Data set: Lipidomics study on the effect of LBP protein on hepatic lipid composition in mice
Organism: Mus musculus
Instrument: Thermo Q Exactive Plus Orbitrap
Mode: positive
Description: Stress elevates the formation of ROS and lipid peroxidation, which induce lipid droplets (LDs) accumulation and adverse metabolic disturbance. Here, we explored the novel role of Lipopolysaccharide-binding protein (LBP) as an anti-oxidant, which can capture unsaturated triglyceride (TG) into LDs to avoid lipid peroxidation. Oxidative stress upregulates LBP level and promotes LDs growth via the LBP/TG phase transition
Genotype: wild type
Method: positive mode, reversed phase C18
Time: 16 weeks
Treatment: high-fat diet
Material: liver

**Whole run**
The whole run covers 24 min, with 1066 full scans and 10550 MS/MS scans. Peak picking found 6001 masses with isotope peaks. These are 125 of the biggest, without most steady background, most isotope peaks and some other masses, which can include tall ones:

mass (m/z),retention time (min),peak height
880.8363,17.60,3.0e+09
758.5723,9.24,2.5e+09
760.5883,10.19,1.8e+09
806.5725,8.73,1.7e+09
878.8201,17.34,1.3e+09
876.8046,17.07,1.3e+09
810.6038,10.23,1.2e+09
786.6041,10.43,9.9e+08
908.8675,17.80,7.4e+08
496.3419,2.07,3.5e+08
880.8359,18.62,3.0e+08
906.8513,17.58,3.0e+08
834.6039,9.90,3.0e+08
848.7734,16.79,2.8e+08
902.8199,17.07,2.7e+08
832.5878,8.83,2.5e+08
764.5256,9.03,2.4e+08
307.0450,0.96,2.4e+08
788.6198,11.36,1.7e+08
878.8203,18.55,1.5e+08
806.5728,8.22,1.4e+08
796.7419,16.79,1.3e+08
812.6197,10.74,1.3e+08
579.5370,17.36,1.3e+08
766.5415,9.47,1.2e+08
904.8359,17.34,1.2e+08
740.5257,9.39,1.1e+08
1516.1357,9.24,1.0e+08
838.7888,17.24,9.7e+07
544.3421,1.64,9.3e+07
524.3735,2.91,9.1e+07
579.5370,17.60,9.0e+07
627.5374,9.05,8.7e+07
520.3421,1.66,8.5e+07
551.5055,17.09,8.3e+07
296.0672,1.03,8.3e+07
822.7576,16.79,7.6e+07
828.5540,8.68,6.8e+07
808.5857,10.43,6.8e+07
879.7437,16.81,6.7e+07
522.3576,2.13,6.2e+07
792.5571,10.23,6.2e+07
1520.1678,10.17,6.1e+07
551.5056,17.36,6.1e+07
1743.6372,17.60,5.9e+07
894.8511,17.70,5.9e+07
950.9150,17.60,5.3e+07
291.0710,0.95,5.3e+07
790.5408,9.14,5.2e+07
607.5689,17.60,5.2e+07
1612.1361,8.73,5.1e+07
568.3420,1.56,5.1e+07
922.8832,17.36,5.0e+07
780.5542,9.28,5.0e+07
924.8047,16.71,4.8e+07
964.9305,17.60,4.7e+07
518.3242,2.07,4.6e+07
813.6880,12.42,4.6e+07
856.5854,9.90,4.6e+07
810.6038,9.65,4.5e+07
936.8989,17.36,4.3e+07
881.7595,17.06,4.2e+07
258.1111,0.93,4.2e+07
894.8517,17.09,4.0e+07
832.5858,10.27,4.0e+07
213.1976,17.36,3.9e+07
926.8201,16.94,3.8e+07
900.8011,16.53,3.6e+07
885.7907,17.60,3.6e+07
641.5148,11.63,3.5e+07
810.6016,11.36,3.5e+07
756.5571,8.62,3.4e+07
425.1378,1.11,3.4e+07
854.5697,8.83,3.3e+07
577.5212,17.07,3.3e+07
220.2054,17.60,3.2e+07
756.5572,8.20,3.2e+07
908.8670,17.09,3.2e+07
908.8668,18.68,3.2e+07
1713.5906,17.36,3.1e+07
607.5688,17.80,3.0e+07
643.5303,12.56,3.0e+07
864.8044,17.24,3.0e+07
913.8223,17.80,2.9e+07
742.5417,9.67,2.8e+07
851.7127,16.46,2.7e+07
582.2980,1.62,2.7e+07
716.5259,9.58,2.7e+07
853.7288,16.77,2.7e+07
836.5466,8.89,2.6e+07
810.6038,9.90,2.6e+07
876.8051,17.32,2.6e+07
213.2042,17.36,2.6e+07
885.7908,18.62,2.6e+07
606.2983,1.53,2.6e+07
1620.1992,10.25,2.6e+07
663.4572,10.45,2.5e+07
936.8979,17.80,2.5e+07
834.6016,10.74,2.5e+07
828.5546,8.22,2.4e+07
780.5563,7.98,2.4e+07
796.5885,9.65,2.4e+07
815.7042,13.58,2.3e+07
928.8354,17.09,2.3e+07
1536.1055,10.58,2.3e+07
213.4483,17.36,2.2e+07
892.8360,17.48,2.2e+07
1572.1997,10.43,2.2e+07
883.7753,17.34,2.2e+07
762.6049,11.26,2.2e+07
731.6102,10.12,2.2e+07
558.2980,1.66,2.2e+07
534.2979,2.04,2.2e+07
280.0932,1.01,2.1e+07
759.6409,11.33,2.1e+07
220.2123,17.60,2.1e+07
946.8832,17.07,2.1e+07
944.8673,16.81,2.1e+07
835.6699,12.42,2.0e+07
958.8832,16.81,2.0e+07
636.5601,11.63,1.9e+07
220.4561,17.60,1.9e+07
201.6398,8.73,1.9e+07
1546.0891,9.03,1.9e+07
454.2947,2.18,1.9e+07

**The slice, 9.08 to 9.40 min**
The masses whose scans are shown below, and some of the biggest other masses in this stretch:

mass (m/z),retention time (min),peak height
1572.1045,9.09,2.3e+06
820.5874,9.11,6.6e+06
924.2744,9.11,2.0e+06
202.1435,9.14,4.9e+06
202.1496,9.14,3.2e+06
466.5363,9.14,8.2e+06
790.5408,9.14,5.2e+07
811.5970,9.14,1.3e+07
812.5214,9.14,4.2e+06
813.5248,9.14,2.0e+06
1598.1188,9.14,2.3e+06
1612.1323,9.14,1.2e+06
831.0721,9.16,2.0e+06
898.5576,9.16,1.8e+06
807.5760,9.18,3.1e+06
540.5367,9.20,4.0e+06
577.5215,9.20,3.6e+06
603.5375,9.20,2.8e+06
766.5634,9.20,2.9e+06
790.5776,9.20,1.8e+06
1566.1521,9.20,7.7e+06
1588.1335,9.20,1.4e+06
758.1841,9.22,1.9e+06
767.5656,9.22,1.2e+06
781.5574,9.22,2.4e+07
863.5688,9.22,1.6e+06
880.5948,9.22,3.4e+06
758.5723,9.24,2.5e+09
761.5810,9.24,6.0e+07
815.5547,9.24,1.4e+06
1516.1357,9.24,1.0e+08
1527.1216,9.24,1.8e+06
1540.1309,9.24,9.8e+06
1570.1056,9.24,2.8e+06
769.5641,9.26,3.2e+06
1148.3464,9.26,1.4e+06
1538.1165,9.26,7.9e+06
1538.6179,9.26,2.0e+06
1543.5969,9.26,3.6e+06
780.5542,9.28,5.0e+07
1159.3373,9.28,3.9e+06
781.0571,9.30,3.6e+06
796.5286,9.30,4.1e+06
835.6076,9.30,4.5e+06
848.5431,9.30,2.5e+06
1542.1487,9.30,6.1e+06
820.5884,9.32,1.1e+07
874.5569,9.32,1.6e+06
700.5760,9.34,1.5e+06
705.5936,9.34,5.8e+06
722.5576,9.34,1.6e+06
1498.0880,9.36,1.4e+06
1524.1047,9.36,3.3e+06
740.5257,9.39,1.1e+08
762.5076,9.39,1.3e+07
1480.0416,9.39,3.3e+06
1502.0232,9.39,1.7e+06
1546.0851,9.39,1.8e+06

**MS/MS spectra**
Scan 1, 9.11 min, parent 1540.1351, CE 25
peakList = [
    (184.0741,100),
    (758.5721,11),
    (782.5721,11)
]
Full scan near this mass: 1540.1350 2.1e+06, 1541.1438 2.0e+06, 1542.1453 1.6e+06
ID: Likely the lipid PE 38:3 (C43H80NO8P, [2M+H]+). This ion alone may not settle the call.
Fragment ions:
m/z 184.0741 C5H15NO4P+

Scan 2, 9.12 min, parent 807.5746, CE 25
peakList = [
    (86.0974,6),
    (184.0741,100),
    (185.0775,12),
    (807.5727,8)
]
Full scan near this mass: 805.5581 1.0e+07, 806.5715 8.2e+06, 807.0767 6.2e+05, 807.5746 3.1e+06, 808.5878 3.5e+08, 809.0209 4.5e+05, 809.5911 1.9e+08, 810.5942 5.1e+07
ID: Likely the lipid PC 38:6 (C46H80NO8P, [M+H]+). The selected precursor is its M+1 isotope peak.

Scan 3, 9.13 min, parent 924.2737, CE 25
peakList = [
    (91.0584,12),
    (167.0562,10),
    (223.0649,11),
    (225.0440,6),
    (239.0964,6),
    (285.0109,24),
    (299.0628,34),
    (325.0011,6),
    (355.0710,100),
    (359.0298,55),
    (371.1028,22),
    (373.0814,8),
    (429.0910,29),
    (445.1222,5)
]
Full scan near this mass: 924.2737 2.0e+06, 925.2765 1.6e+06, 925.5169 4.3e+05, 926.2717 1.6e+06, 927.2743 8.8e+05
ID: Reads as siloxane background ion.

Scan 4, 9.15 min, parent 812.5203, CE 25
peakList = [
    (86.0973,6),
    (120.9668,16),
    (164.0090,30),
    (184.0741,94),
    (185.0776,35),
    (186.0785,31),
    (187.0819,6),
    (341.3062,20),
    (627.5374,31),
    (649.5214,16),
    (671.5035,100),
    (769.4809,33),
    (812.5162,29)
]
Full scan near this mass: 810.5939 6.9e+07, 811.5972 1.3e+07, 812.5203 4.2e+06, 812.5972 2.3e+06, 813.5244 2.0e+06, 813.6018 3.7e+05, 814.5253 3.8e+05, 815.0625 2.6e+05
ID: Ion formula probably C45H76NNaO8P+.
Fragment ions:
m/z 769.4809 C43H71NaO8P+ loss of C2H5N
m/z 164.0090 C2H8NNaO4P+
m/z 86.0973 C5H12N+

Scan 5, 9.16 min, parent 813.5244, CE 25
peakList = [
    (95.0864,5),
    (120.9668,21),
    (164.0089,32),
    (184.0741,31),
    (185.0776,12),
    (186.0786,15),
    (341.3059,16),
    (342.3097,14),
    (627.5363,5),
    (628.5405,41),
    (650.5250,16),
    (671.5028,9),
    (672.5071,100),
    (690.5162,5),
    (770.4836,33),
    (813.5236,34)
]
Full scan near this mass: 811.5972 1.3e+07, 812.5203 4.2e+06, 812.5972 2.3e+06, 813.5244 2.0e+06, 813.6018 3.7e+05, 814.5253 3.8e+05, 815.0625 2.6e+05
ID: Ion formula probably C45H76NNaO8P+. Class: Glycerophospholipids. The selected precursor is its M+1 isotope peak.

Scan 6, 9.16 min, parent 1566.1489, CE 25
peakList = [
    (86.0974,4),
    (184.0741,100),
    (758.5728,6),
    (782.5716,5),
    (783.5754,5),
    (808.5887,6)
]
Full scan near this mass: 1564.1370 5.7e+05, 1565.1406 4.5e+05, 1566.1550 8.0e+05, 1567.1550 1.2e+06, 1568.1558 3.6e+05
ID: Ion formula probably C86H164N2NaO16P2+.
Fragment ions:
m/z 86.0974 C5H12N+

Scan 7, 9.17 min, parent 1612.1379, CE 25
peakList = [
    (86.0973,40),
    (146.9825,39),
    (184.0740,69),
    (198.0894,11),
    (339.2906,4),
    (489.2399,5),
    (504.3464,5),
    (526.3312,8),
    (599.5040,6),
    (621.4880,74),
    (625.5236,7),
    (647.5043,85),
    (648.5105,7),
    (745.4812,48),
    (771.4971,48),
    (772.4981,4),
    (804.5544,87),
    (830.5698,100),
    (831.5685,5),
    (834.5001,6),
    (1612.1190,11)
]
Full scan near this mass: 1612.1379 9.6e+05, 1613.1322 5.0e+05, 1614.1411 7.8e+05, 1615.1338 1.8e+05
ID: Ion formula probably C92H161N2O16P2+. This ion alone may not settle the call. Much of the strong signal is not assigned to this ion.

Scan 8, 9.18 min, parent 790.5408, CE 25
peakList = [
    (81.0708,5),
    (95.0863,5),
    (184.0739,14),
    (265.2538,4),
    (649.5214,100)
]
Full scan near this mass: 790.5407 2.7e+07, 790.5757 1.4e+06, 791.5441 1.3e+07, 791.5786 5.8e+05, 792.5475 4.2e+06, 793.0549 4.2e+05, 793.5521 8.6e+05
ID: The ion is C45H77NO8P+.

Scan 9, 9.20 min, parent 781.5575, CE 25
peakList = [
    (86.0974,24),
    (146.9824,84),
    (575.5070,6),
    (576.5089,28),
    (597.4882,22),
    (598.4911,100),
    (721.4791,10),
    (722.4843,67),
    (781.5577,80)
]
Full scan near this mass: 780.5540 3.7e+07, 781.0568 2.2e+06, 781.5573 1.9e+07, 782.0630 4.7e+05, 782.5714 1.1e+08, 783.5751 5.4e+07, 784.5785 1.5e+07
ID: Likely the lipid PC 36:5 (C44H78NO8P, [M+H]+). The selected precursor is its M+1 isotope peak.

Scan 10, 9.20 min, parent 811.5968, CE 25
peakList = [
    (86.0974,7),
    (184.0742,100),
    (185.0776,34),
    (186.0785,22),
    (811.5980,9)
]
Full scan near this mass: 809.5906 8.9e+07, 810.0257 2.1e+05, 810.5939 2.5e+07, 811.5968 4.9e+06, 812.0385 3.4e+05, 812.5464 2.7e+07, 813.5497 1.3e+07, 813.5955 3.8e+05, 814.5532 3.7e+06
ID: Ion formula probably C45H84N2O8P+. This ion alone may not settle the call.
Fragment ions:
m/z 811.5980 C45H84N2O8P+ precursor
m/z 184.0742 C5H15NO4P+
m/z 86.0974 C5H12N+

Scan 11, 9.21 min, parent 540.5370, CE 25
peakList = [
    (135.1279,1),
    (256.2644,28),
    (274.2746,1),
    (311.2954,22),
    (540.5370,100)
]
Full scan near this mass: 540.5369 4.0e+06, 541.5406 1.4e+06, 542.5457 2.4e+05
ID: The ion is C34H70NO3+.

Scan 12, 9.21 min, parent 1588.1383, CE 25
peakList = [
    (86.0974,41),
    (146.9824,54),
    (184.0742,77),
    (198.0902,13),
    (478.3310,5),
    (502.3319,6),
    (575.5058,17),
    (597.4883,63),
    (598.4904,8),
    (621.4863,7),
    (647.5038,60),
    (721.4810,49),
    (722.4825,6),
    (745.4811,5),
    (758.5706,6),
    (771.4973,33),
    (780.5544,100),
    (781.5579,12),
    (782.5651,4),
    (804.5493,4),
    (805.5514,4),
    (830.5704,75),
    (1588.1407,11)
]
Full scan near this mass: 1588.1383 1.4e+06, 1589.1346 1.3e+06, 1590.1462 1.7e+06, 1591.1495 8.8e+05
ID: Ion formula probably C90H161N2O16P2+. This ion alone may not settle the call. Much of the strong signal is not assigned to this ion.

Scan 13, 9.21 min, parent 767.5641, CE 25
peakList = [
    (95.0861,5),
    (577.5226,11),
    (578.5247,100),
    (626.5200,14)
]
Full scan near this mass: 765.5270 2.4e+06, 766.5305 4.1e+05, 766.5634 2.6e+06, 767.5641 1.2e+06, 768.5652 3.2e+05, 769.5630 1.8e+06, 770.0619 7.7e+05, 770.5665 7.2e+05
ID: Ion formula probably C40H81NO10P+.

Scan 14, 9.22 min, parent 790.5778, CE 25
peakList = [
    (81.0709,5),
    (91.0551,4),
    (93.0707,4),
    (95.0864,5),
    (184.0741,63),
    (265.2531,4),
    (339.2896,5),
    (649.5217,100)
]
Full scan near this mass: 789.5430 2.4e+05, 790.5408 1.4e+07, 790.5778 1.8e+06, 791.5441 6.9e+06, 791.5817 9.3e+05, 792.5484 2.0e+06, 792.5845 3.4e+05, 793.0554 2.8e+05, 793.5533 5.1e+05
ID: A weak lead: PC O-36:4, C44H82NO7P, [M+Na]+. This ion alone may not settle the call. The spectrum may be mixed.
Fragment ions:
m/z 339.2896 C19H40NaO3+
m/z 265.2531 C16H34NaO+
m/z 95.0864 C7H11+
m/z 93.0707 C7H9+
m/z 91.0551 C7H7+
m/z 81.0709 C6H9+

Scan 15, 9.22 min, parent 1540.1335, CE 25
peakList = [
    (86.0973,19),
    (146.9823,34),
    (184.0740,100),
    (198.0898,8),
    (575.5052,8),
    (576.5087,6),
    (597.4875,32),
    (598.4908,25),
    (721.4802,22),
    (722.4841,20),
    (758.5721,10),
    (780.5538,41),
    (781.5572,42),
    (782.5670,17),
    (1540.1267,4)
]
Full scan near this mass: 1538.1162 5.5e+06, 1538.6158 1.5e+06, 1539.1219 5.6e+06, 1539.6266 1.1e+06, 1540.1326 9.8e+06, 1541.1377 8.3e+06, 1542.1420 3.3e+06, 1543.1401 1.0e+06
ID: Ion formula probably C86H161N2O16P2+. This ion alone may not settle the call. Much of the strong signal is not assigned to this ion.

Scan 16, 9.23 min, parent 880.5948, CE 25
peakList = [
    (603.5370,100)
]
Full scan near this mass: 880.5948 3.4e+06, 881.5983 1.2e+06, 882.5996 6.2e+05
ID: [M+NH4]+ of PI 36:2, C45H83O13P (rule-based lipid annotation).

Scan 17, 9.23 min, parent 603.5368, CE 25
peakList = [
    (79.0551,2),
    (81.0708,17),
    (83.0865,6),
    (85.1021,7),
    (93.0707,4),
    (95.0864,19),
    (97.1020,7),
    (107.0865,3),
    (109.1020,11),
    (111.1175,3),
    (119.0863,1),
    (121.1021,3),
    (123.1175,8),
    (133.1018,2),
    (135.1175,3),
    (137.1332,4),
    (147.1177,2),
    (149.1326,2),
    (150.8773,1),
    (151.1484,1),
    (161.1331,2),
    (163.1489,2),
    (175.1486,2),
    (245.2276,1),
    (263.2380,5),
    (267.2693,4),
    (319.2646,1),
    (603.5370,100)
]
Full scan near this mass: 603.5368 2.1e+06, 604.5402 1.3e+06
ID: Likely formula C39H72O5 ([M+H-H2O]+, ion C39H71O4+). Class: Glycerolipids.
Fragment ions:
m/z 603.5370 C39H71O4+ precursor
m/z 319.2646 C21H35O2+
m/z 263.2380 C18H31O+
m/z 245.2276 C18H29+
m/z 175.1486 C13H19+
m/z 163.1489 C12H19+
m/z 161.1331 C12H17+
m/z 151.1484 C11H19+
m/z 147.1177 C11H15+
m/z 137.1332 C10H17+
m/z 135.1175 C10H15+
m/z 133.1018 C10H13+
m/z 123.1175 C9H15+
m/z 121.1021 C9H13+
m/z 119.0863 C9H11+
m/z 111.1175 C8H15+
m/z 109.1020 C8H13+
m/z 107.0865 C8H11+
m/z 97.1020 C7H13+
m/z 95.0864 C7H11+
m/z 93.0707 C7H9+
m/z 85.1021 C6H13+
m/z 83.0865 C6H11+
m/z 81.0708 C6H9+
m/z 79.0551 C6H7+

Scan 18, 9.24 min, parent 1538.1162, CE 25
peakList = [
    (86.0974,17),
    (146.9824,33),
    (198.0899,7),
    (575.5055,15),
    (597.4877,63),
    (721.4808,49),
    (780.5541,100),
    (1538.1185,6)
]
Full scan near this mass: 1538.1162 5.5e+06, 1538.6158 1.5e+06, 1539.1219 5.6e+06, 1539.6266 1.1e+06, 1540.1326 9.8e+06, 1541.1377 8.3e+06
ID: The ion is C84H160N2NaO16P2+. This ion alone may not settle the call. Much of the strong signal is not assigned to this ion.

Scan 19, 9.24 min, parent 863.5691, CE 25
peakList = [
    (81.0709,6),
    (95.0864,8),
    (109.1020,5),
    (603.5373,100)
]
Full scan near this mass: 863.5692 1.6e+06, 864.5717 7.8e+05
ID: Elutes with scan 16, and the two masses fit one molecule, C45H83O13P, as [M+NH4]+ there and [M+H]+ here. A weak lead: PI 36:2, C45H83O13P, [M+H]+.
Fragment ions:
m/z 603.5373 C39H71O4+
m/z 109.1020 C8H13+
m/z 95.0864 C7H11+
m/z 81.0709 C6H9+

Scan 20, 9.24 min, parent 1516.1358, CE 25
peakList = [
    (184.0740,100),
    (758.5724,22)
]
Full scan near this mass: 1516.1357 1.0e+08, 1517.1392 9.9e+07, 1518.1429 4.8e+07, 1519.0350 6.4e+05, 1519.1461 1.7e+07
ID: [2M+H]+ of PC 34:2, C42H80NO8P. This ion alone may not settle the call.
Fragment ions:
m/z 184.0740 C5H15NO4P+

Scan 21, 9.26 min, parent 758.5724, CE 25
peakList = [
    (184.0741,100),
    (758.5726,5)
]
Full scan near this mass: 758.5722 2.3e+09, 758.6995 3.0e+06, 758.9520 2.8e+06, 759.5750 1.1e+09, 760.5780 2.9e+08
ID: Appears at about the same time as scan 20, and together they fit one molecule, C42H80NO8P, as [2M+H]+ there and [M+H]+ here. [M+H]+ of PC 34:2, C42H80NO8P.
Fragment ions:
m/z 758.5726 C42H81NO8P+ precursor
m/z 184.0741 C5H15NO4P+

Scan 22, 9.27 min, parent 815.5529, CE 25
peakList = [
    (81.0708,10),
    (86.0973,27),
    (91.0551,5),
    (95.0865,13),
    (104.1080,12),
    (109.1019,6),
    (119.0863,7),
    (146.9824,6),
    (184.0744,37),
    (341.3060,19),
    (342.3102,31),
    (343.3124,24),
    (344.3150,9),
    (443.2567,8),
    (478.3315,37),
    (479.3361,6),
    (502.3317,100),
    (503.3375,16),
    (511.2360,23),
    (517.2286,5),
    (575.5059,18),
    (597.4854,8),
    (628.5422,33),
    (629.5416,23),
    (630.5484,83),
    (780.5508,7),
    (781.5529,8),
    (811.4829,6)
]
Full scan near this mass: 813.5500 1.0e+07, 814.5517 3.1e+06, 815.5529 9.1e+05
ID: Fragments with one fitting formula: 119.0863 C9H11+, 109.1019 C8H13+, 104.1080 C5H14NO+, 95.0865 C7H11+, 86.0973 C5H12N+, 81.0708 C6H9+. No formula scored well. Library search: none.

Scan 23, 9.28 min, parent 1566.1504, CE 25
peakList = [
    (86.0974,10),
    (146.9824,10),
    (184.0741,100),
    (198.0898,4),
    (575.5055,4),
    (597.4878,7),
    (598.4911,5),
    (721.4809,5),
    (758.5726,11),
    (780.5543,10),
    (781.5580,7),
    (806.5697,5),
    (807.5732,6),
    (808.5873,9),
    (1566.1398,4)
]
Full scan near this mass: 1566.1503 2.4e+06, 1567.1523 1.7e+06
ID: Ion formula probably C86H164N2NaO16P2+.
Fragment ions:
m/z 1566.1398 C86H164N2NaO16P2+ precursor
m/z 146.9824 C2H5NaO4P+
m/z 86.0974 C5H12N+

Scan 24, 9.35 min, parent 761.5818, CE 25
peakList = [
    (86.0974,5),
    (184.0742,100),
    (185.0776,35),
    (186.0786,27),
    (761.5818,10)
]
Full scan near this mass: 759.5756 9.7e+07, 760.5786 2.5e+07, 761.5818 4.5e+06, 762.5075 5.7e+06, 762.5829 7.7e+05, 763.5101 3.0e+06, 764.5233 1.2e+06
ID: Ion formula probably C41H82N2O8P+. This ion alone may not settle the call.
Fragment ions:
m/z 761.5818 C41H82N2O8P+ precursor
m/z 184.0742 C5H15NO4P+
m/z 86.0974 C5H12N+

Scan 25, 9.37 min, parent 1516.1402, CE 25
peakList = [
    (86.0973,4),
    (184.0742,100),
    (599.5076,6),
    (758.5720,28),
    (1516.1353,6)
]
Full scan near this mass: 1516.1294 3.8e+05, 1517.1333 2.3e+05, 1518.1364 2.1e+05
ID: [2M+H]+ of PC 34:2, C42H80NO8P. This ion alone may not settle the call.
Fragment ions:
m/z 1516.1353 C84H161N2O16P2+ precursor
m/z 184.0742 C5H15NO4P+
m/z 86.0973 C5H12N+

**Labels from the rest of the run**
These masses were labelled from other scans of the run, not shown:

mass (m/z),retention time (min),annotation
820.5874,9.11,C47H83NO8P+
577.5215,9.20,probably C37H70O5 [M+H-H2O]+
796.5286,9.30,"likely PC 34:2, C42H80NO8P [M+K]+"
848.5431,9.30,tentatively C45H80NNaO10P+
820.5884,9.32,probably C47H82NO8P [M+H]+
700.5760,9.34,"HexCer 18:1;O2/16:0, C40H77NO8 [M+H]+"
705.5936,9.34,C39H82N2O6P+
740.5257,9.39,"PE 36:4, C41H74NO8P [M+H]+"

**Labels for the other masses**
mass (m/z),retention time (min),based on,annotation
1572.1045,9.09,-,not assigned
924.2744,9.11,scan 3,probably a siloxane background ion
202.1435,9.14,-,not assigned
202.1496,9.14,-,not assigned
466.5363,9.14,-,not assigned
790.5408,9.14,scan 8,probably C45H77NO8P+
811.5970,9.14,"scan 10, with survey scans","probably an isotope peak of 808.5876, and not the ion that its scan alone suggests"
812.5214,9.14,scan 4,tentatively C45H76NNaO8P+
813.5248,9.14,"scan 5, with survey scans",probably an isotope peak of 812.5214
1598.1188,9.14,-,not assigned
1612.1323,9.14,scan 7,tentatively C92H161N2O16P2+ (the spectrum may be mixed)
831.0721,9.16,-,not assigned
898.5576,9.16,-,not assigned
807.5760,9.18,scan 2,perhaps an isotope peak of C46H81NO8P+
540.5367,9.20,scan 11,probably C34H70NO3+
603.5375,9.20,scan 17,probably C39H72O5 [M+H-H2O]+
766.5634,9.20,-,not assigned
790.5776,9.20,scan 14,"tentatively PC O-36:4, C44H82NO7P [M+Na]+ (the spectrum may be mixed)"
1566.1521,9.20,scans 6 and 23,tentatively C86H164N2NaO16P2+
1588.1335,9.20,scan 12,tentatively C90H161N2O16P2+ (the spectrum may be mixed)
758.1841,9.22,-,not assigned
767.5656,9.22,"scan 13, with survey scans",probably an isotope peak of 766.5634
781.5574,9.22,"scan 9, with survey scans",probably an isotope peak of 780.5542
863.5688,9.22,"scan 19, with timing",probably [M+H]+ of the molecule that gives 880.5948 (PI 36:2)
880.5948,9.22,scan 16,"PI 36:2, C45H83O13P [M+NH4]+"
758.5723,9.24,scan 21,"PC 34:2, C42H80NO8P [M+H]+"
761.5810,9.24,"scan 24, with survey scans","probably an isotope peak of 758.5723, and not the ion that its scan alone suggests"
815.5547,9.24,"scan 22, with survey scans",probably an isotope peak of 812.5468
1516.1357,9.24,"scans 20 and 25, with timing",probably [2M+H]+ of the molecule that gives 758.5723 (PC 34:2)
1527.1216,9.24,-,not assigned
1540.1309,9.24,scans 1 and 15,"likely PE 38:3, C43H80NO8P [2M+H]+"
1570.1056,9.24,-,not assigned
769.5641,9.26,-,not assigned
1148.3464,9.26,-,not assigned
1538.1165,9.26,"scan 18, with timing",probably [2M+Na]+ of the molecule that gives 758.5723 (PC 34:2)
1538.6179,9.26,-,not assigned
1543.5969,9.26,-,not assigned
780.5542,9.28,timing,probably [M+Na]+ of the molecule that gives 796.5286 (likely PC 34:2)
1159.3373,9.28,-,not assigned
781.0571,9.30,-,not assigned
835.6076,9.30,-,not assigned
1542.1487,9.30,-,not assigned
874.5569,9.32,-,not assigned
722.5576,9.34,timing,probably [M+Na]+ of the molecule that gives 700.5760 (HexCer 18:1;O2/16:0)
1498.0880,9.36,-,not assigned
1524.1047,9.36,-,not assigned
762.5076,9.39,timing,probably [M+Na]+ of the molecule that gives 740.5257 (PE 36:4)
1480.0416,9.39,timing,probably [2M+H]+ of the molecule that gives 740.5257 (PE 36:4)
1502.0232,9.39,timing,probably [2M+Na]+ of the molecule that gives 740.5257 (PE 36:4)
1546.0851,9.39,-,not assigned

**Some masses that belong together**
- At 9.22 min, 2 masses probably come from one molecule, PI 36:2 (C45H83O13P): 880.5948 [M+NH4]+ and 863.5688 [M+H]+.
- At 9.24 min, 3 masses probably come from one molecule, PC 34:2 (C42H80NO8P): 758.5723 [M+H]+, 1516.1357 [2M+H]+ and 1538.1165 [2M+Na]+.
- At 9.30 min, 2 masses probably come from one molecule, likely PC 34:2 (C42H80NO8P): 796.5286 [M+K]+ and 780.5542 [M+Na]+.
- At 9.34 min, 2 masses probably come from one molecule, HexCer 18:1;O2/16:0 (C40H77NO8): 700.5760 [M+H]+ and 722.5576 [M+Na]+.
- At 9.39 min, 4 masses probably come from one molecule, PE 36:4 (C41H74NO8P): 740.5257 [M+H]+, 762.5076 [M+Na]+, 1480.0416 [2M+H]+ and 1502.0232 [2M+Na]+.